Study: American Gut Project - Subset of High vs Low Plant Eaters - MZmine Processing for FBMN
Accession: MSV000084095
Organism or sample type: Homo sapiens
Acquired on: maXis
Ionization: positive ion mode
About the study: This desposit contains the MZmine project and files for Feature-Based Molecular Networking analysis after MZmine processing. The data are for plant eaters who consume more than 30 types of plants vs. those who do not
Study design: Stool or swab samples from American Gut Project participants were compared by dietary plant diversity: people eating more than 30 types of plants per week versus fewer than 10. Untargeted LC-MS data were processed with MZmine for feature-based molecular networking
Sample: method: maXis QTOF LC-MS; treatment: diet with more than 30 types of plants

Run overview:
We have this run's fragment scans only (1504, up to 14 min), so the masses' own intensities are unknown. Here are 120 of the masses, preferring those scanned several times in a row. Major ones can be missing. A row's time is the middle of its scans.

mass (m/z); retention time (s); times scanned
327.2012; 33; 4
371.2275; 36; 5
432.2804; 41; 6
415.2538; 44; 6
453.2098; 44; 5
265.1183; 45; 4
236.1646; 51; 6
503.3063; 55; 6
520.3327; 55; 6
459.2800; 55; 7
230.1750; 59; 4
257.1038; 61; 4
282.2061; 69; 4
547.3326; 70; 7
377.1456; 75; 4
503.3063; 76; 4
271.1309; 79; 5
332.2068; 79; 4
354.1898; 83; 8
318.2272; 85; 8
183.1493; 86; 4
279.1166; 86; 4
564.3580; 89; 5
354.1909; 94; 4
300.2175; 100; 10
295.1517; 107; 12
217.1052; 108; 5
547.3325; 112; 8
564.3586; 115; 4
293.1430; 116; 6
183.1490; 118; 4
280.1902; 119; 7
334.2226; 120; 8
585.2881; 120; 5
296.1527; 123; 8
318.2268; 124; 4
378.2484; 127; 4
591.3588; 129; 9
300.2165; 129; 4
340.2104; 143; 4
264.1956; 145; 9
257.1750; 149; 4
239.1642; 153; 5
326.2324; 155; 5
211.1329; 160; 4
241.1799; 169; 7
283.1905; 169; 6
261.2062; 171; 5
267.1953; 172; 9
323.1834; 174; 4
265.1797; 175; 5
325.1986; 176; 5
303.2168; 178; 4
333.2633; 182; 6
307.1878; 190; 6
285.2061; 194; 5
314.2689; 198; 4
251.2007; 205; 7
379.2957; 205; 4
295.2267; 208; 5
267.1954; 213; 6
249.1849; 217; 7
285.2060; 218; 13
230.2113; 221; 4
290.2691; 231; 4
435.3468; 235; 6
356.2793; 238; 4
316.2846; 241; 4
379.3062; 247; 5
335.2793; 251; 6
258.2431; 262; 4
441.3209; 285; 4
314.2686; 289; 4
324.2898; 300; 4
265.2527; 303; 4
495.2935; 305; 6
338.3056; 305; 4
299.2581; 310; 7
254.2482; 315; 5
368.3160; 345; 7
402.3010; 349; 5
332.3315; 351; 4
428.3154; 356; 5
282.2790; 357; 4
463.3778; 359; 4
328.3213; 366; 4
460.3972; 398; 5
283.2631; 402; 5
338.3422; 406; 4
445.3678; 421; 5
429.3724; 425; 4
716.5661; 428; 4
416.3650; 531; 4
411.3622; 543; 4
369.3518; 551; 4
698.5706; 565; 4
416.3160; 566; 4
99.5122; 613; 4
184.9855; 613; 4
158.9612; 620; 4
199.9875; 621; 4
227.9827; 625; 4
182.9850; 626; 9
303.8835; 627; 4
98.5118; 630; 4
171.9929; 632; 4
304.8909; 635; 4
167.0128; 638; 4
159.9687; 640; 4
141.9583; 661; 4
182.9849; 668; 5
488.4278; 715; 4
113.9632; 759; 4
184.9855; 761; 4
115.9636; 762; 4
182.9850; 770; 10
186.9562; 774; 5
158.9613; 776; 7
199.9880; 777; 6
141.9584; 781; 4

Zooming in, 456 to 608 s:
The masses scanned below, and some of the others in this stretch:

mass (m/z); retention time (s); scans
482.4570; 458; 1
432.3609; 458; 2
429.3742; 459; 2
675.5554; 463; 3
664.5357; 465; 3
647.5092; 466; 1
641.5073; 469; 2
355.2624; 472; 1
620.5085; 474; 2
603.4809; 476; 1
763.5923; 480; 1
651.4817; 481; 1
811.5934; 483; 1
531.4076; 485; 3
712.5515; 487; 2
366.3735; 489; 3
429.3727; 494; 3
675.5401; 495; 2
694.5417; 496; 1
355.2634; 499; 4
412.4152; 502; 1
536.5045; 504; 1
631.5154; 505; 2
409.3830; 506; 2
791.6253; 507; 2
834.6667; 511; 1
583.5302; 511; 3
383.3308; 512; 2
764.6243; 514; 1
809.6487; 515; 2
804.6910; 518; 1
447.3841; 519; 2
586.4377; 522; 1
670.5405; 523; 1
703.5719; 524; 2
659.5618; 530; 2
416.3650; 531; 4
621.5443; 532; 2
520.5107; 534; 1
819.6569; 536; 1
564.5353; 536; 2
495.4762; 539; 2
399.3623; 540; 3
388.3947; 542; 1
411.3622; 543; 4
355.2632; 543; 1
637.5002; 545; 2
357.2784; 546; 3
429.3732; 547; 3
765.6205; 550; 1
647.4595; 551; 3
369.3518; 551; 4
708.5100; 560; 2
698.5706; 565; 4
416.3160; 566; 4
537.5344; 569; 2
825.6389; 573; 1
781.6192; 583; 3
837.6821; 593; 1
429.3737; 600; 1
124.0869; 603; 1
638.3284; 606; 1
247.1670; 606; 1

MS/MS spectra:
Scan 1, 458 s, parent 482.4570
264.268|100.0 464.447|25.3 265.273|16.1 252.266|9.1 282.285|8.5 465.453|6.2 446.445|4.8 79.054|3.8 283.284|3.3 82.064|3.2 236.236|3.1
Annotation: Tentatively the lipid Cer 30:1;O2 (C30H59NO3, [M+H]+).
Fragment ions:
464.447 C30H58NO2+ (H2O lost)
264.268 C18H34N+

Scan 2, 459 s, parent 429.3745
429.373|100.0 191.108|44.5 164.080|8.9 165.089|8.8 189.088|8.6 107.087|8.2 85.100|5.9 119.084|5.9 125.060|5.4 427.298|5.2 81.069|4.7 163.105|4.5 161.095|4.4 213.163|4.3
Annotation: Tentative composition C29H49O2+. A better scan would help confirm this.

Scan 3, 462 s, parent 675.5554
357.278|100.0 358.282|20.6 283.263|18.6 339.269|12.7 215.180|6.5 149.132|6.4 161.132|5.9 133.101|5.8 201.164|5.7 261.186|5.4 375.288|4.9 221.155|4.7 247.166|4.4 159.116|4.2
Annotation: Ion C42H75O6+, likely [M+H]+ of C42H74O6; structure open. Likely class: Steroids and steroid derivatives.
Ranked candidates for C42H74O6 [M+H]+:
CCCCCCC(O)CCCCCCCCCCC(=O)OC1CCC2(C)C(CCC3C2CC(O)C2(C)C(C(C)CCC(=O)O)CCC32)C1 (in silico): 0.08
CCCCCCC(O)CCCCCCCCCCC(=O)OC1CCC2(C)C(C1)CC(O)C1C2CCC2(C)C(C(C)CCC(=O)O)CCC12 (in silico): 0.06
something else: 0.86
Fragment ions:
375.288 C24H39O3+
357.278 C24H37O2+
339.269 C24H35O+
283.263 C18H35O2+
215.180 C16H23+
201.164 C15H21+
161.132 C12H17+
159.116 C12H15+
149.132 C11H17+
133.101 C10H13+

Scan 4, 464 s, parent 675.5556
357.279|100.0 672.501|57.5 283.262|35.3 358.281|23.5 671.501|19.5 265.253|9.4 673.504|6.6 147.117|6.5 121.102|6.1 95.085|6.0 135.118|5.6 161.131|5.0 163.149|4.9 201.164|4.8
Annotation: Ion C42H75O6+, likely [M+H]+ of C42H74O6; structure open. Likely class: Steroids and steroid derivatives. A better scan would help confirm this.
Ranked candidates for C42H74O6 [M+H]+:
CCCCCCC(O)CCCCCCCCCCC(=O)OC1CCC2(C)C(CCC3C2CC(O)C2(C)C(C(C)CCC(=O)O)CCC32)C1 (in silico): 0.07
CCCCCCC(O)CCCCCCCCCCC(=O)OC1CCC2(C)C(C1)CC(O)C1C2CCC2(C)C(C(C)CCC(=O)O)CCC12 (in silico): 0.05
something else: 0.88
Fragment ions:
357.279 C24H37O2+
283.262 C18H35O2+
265.253 C18H33O+
201.164 C15H21+
161.131 C12H17+
147.117 C11H15+
95.085 C7H11+

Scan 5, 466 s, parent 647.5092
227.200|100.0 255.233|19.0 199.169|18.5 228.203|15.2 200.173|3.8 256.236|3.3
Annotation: Tentative composition C36H71O9+. This ion alone may not settle the call.
Fragment ions:
227.200 C14H27O2+
199.169 C12H23O2+

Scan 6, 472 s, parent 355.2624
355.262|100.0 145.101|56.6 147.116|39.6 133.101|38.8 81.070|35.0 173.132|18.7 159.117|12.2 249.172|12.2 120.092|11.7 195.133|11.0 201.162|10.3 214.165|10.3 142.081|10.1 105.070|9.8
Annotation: Composition C24H35O2+; not identified further.

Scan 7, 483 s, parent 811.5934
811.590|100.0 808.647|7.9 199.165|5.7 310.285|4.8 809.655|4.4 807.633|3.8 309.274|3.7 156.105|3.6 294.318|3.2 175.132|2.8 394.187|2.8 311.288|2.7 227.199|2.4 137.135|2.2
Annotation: No confident match or formula.

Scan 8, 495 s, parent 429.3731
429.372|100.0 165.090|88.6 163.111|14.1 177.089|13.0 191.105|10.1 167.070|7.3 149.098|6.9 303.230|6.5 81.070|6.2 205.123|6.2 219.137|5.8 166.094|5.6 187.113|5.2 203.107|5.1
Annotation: Composition C29H49O2+; not identified further. Likely class: Prenol lipids.
Ranked candidates for C29H48O2 [M+H]+:
Cc1c(C)c2c(c(C)c1O)CCC(C)(C=CCC(C)CCCC(C)CCCC(C)C)O2: 0.26
something else: 0.74
Fragment ions:
303.230 C20H31O2+ (C9H18 lost)
219.137 C14H19O2+
165.090 C10H13O2+
163.111 C11H15O+
81.070 C6H9+

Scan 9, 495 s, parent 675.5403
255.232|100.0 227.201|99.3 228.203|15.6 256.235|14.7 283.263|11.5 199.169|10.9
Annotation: Composition C38H75O9+; not identified further. This ion alone may not settle the call.
Fragment ions:
283.263 C18H35O2+
255.232 C16H31O2+
227.201 C14H27O2+
199.169 C12H23O2+

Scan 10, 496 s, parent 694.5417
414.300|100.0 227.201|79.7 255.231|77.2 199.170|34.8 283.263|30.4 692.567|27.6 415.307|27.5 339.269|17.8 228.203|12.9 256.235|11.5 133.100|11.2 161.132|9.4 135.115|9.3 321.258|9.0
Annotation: Fragments with one fitting formula: 161.132 C12H17+, 133.100 C10H13+.

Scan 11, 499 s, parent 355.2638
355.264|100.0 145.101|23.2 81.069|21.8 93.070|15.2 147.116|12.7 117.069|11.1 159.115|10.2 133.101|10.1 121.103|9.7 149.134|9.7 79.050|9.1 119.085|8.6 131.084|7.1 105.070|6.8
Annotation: Composition C24H35O2+; not identified further.
Fragment ions:
355.264 C24H35O2+ (precursor)
147.116 C11H15+
145.101 C11H13+
133.101 C10H13+
131.084 C10H11+
119.085 C9H11+
117.069 C9H9+
105.070 C8H9+
93.070 C7H9+
81.069 C6H9+

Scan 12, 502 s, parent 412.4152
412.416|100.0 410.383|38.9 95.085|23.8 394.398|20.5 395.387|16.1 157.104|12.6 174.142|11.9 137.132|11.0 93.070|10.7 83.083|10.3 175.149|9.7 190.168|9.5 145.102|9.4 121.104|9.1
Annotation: Mass differences fit NH3 to 395.387. Fragments with one fitting formula: 137.132 C10H17+, 95.085 C7H11+, 93.070 C7H9+.

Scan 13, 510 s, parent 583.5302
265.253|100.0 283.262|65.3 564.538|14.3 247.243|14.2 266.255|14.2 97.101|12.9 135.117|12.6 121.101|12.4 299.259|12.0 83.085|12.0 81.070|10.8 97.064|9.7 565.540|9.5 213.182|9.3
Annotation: Ion C36H71O5+, likely [M+H]+ of C36H70O5; structure open. Likely class: Fatty Acyls.
Ranked candidates for C36H70O5 [M+H]+:
12-(12-hydroxyoctadecanoyloxy)octadecanoic acid, CCCCCCC(O)CCCCCCCCCCC(=O)OC(CCCCCC)CCCCCCCCCCC(=O)O: 0.13
12-(7-hydroxyoctadecanoyloxy)octadecanoic acid, CCCCCCCCCCCC(O)CCCCCC(=O)OC(CCCCCC)CCCCCCCCCCC(=O)O: 0.06
something else: 0.81
Fragment ions:
283.262 C18H35O2+
265.253 C18H33O+
135.117 C10H15+
121.101 C9H13+
97.101 C7H13+
97.064 C6H9O+
83.085 C6H11+
81.070 C6H9+

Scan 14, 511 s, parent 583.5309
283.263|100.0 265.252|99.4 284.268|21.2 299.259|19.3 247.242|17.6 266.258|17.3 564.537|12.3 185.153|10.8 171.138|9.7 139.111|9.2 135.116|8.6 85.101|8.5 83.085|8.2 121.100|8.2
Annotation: Ion C36H71O5+, likely [M+H]+ of C36H70O5; structure open. Likely class: Fatty Acyls.
Ranked candidates for C36H70O5 [M+H]+:
12-(12-hydroxyoctadecanoyloxy)octadecanoic acid, CCCCCCC(O)CCCCCCCCCCC(=O)OC(CCCCCC)CCCCCCCCCCC(=O)O: 0.13
12-(7-hydroxyoctadecanoyloxy)octadecanoic acid, CCCCCCCCCCCC(O)CCCCCC(=O)OC(CCCCCC)CCCCCCCCCCC(=O)O: 0.06
something else: 0.81
Fragment ions:
299.259 C18H35O3+
283.263 C18H35O2+
265.252 C18H33O+
247.242 C18H31+
185.153 C11H21O2+
171.138 C10H19O2+
139.111 C9H15O+
135.116 C10H15+
121.100 C9H13+
85.101 C6H13+
83.085 C6H11+

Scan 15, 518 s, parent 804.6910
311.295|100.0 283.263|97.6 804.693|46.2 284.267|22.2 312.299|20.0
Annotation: [M+NH4]+ of C46H90O9; a weak lead is CCCCCCCCCCCCCCCCCC(=O)OCCOCCOCCOCCOCCOCCOC(=O)CCCCCCCCCCCCCCC or something close to it.
Ranked candidates for C46H90O9 [M+NH4]+:
CCCCCCCCCCCCCCCCCC(=O)OCCOCCOCCOCCOCCOCCOC(=O)CCCCCCCCCCCCCCC: 0.43
something else: 0.57
Fragment ions:
804.693 C46H94NO9+ (precursor)
311.295 C20H39O2+
283.263 C18H35O2+

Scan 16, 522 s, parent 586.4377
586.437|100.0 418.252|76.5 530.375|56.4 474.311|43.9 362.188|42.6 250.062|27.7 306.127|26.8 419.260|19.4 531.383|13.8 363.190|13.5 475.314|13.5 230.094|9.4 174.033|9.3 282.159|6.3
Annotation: Ion C36H61NO3P+, likely [M+H]+ of C36H60NO3P; structure open. Likely class: Benzene and substituted derivatives.
Ranked candidates for C36H60NO3P [M+H]+:
CCCCN(CCCC)P(=O)(Oc1ccc(C(C)(C)C)cc1C(C)(C)C)Oc1ccc(C(C)(C)C)cc1C(C)(C)C (in silico): 0.11
CC(C)(C)c1cc(C(C)(C)C)c(OP(N)(=O)Oc2c(C(C)(C)C)cc(C(C)(C)C)cc2C(C)(C)C)c(C(C)(C)C)c1 (in silico): 0.03
something else: 0.86
Fragment ions:
586.437 C36H61NO3P+ (precursor)
531.383 C32H54NO3P+•
530.375 C32H53NO3P+ (C4H8 lost)
474.311 C28H45NO3P+ (C8H16 lost)
362.188 C20H29NO3P+
250.062 C12H13NO3P+
230.094 C10H17NO3P+

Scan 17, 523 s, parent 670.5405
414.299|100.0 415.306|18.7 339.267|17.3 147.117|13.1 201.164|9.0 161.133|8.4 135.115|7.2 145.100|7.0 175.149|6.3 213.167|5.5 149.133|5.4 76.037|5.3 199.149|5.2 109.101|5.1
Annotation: [M+H-H2O]+ of C42H73NO6; a weak lead is CCCCCCCCCCCCCCCC(=O)OC1CCC2(C)C(CCC3C2CC(O)C2(C)C(C(C)CCC(=O)NCC(=O)O)CCC32)C1 or something close to it.
Fragment ions:
415.306 C26H41NO3+•
414.299 C26H40NO3+
339.267 C24H35O+
201.164 C15H21+
161.133 C12H17+
149.133 C11H17+
147.117 C11H15+
109.101 C8H13+

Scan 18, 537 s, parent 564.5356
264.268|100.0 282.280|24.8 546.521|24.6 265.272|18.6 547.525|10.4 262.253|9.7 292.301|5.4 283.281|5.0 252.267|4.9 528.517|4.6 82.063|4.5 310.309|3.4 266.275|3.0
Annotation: The fragments point to ceramide: Cer 18:1;O2/18:1, C36H69NO3, [M+H]+.
Fragment ions:
546.521 C36H68NO2+ (H2O lost)
282.280 C18H36NO+
264.268 C18H34N+
262.253 C18H32N+
252.267 C17H34N+

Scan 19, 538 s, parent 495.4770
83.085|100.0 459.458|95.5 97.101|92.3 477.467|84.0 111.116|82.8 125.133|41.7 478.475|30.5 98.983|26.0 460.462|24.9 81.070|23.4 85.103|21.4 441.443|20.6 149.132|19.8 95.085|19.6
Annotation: Composition C32H63O3+; not identified further.
Fragment ions:
477.467 C32H61O2+ (H2O lost)
441.443 C32H57+ (3 H2O lost)
149.132 C11H17+
125.133 C9H17+
111.116 C8H15+
97.101 C7H13+
95.085 C7H11+
83.085 C6H11+
81.070 C6H9+

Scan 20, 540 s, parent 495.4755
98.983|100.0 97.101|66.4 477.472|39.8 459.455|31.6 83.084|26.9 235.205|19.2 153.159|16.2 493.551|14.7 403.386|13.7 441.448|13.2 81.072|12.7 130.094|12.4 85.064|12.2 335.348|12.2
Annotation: Composition C32H63O3+; not identified further. A better scan would help confirm this.

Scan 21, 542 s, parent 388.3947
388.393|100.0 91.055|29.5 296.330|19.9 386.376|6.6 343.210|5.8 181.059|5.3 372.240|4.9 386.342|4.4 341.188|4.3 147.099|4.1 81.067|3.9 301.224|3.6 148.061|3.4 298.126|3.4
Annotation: [M]+ of C27H50N; a weak lead is N-Benzyldimethylstearyl ammonium, CCCCCCCCCCCCCCCCCC[N+](C)(C)Cc1ccccc1 or something close to it.

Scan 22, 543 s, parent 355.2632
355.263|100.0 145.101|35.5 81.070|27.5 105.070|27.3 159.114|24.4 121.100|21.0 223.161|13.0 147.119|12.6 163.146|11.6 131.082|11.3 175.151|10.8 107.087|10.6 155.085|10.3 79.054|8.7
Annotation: Composition C24H35O2+; not identified further.

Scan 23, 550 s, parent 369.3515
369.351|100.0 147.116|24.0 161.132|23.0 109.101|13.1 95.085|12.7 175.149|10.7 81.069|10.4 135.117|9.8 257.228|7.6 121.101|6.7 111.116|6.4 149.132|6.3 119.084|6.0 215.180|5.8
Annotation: Composition C27H45+; not identified further. Likely class: Steroids and steroid derivatives.
Fragment ions:
369.351 C27H45+ (precursor)
161.132 C12H17+
149.132 C11H17+
147.116 C11H15+
135.117 C10H15+
121.101 C9H13+
119.084 C9H11+
111.116 C8H15+
109.101 C8H13+
95.085 C7H11+
81.069 C6H9+

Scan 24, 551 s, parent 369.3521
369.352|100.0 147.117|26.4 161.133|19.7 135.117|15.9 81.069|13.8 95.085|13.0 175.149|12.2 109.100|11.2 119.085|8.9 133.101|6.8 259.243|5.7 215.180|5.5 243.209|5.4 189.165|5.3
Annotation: Composition C27H45+; not identified further. Likely class: Steroids and steroid derivatives.
Ranked candidates:
Cholestan-3-One, CC(C)CCCC(C)C1CCC2C3CCC4CC(=O)CCC4(C)C3CCC12C as [M+H-H2O]+: 0.18
5-beta-cholestan-3-beta,6-beta-diol, CC(C)CCCC(C)C1CCC2C3CC(O)C4CC(O)CCC4(C)C3CCC12C as [M+H-2H2O]+: 0.07
5beta-cholestane-3alpha,7alpha-diol, CC(C)CCCC(C)C1CCC2C3C(O)CC4CC(O)CCC4(C)C3CCC12C as [M+H-2H2O]+: 0.06
5alpha-Hydroxycholesterol, CC(C)CCCC(C)C1CCC2C3CCC4(O)CC(O)CCC4(C)C3CCC12C as [M+H-2H2O]+: 0.06
CC(C)CCCC(C)C1CCC2C3CCC4CC(O)CC(O)C4(C)C3CCC12C as [M+H-2H2O]+: 0.05
something else: 0.58
Fragment ions:
369.352 C27H45+ (precursor)
243.209 C18H27+ (C9H18 lost)
215.180 C16H23+ (C11H22 lost)
175.149 C13H19+ (C14H26 lost)
147.117 C11H15+
135.117 C10H15+
133.101 C10H13+
119.085 C9H11+
109.100 C8H13+
95.085 C7H11+
81.069 C6H9+

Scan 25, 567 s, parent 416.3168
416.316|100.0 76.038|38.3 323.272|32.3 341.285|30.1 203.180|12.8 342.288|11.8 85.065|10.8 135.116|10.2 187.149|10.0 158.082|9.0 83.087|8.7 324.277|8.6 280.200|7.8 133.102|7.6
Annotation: Composition C26H42NO3+; not identified further. Likely class: Steroids and steroid derivatives.
Fragment ions:
416.316 C26H42NO3+ (precursor)
323.272 C24H35+ (C2H7NO3 lost)
203.180 C15H23+
135.116 C10H15+
133.102 C10H13+
85.065 C5H9O+
76.038 C2H6NO2+

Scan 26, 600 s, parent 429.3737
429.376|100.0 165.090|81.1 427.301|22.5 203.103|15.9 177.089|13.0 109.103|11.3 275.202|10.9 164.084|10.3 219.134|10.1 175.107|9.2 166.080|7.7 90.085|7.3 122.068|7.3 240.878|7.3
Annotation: No annotation.

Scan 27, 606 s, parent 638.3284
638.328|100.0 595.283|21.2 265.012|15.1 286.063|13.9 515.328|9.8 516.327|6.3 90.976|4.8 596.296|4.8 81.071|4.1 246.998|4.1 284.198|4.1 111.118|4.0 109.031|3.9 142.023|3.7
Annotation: Tentative composition C27H54NNaO12P+. This ion alone may not settle the call.
Fragment ions:
638.328 C27H54NNaO12P+ (precursor)
595.283 C25H49NaO12P+ (C2H5N lost)
516.327 C23H51NO9P+ (C4H3NaO3 lost)
246.998 C6H9NaO7P+
81.071 C6H9+

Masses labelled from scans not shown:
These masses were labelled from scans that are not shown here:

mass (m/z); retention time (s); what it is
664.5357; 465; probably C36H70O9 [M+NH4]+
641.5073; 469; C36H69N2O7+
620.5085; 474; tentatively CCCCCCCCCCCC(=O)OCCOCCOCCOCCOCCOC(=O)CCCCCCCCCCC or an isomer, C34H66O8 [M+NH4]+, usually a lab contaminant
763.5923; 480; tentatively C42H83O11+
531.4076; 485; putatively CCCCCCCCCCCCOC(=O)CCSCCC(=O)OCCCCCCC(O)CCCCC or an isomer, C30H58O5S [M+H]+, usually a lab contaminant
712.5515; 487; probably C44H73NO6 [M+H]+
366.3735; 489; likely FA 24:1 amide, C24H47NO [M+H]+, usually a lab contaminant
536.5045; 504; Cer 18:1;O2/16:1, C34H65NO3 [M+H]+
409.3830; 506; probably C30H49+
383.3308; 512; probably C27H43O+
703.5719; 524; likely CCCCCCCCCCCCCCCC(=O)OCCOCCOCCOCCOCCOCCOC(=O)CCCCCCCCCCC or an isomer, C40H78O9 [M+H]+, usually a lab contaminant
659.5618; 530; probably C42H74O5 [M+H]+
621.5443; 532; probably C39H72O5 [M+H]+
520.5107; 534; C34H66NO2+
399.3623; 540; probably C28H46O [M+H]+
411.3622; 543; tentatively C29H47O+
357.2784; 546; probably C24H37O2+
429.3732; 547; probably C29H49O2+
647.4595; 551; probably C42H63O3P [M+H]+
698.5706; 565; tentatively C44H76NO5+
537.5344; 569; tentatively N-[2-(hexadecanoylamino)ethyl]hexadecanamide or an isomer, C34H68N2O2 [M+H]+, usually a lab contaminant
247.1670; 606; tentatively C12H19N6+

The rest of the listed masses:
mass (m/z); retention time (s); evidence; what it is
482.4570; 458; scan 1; tentatively Cer 30:1;O2, C30H59NO3 [M+H]+
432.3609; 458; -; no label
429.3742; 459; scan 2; tentatively C29H49O2+
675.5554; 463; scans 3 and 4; probably C42H74O6 [M+H]+
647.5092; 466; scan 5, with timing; probably [M+H]+ of the molecule that gives 664.5357 (C36H70O9)
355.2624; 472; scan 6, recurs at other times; probably C24H35O2+ (perhaps background, or a peak's tail)
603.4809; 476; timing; probably [M+H]+ of the molecule that gives 620.5085 (C34H66O8), usually a lab contaminant
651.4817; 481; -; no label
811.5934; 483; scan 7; no label
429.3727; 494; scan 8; C29H49O2+
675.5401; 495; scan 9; probably C38H75O9+
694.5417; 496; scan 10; no label
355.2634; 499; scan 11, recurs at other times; C24H35O2+ (perhaps background, or a peak's tail)
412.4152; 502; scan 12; no label
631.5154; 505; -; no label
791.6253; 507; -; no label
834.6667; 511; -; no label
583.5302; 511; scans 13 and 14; probably C36H70O5 [M+H]+
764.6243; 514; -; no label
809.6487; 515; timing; probably [M+Na]+ of the molecule that gives 804.6910 (C46H90O9), usually a lab contaminant
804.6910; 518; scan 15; tentatively CCCCCCCCCCCCCCCCCC(=O)OCCOCCOCCOCCOCCOCCOC(=O)CCCCCCCCCCCCCCC or an isomer, C46H90O9 [M+NH4]+, usually a lab contaminant
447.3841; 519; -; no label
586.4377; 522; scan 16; probably C36H60NO3P [M+H]+
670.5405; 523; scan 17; tentatively CCCCCCCCCCCCCCCC(=O)OC1CCC2(C)C(CCC3C2CC(O)C2(C)C(C(C)CCC(=O)NCC(=O)O)CCC32)C1 or an isomer, C42H73NO6 [M+H-H2O]+
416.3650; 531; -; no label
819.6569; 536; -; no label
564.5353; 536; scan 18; Cer 18:1;O2/18:1, C36H69NO3 [M+H]+
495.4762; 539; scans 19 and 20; C32H63O3+
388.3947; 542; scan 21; tentatively N-Benzyldimethylstearyl ammonium or an isomer, C27H50N [M]+, usually a lab contaminant
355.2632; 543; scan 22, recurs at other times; probably C24H35O2+ (perhaps background, or a peak's tail)
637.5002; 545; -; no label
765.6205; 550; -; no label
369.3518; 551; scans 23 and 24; C27H45+
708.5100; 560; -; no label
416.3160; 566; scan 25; C26H42NO3+
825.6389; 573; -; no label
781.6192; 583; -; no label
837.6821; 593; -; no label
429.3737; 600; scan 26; no label
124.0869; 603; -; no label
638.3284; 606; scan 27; tentatively C27H54NNaO12P+

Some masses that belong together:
- At 465 s, 2 masses probably come from one molecule, C36H70O9: 664.5357 [M+NH4]+ and 647.5092 [M+H]+.
- At 474 s, 2 masses probably come from one molecule, tentatively CCCCCCCCCCCC(=O)OCCOCCOCCOCCOCCOC(=O)CCCCCCCCCCC or an isomer (C34H66O8), usually a lab contaminant: 620.5085 [M+NH4]+ and 603.4809 [M+H]+.
- At 518 s, 2 masses probably come from one molecule, tentatively CCCCCCCCCCCCCCCCCC(=O)OCCOCCOCCOCCOCCOCCOC(=O)CCCCCCCCCCCCCCC or an isomer (C46H90O9), usually a lab contaminant: 804.6910 [M+NH4]+ and 809.6487 [M+Na]+.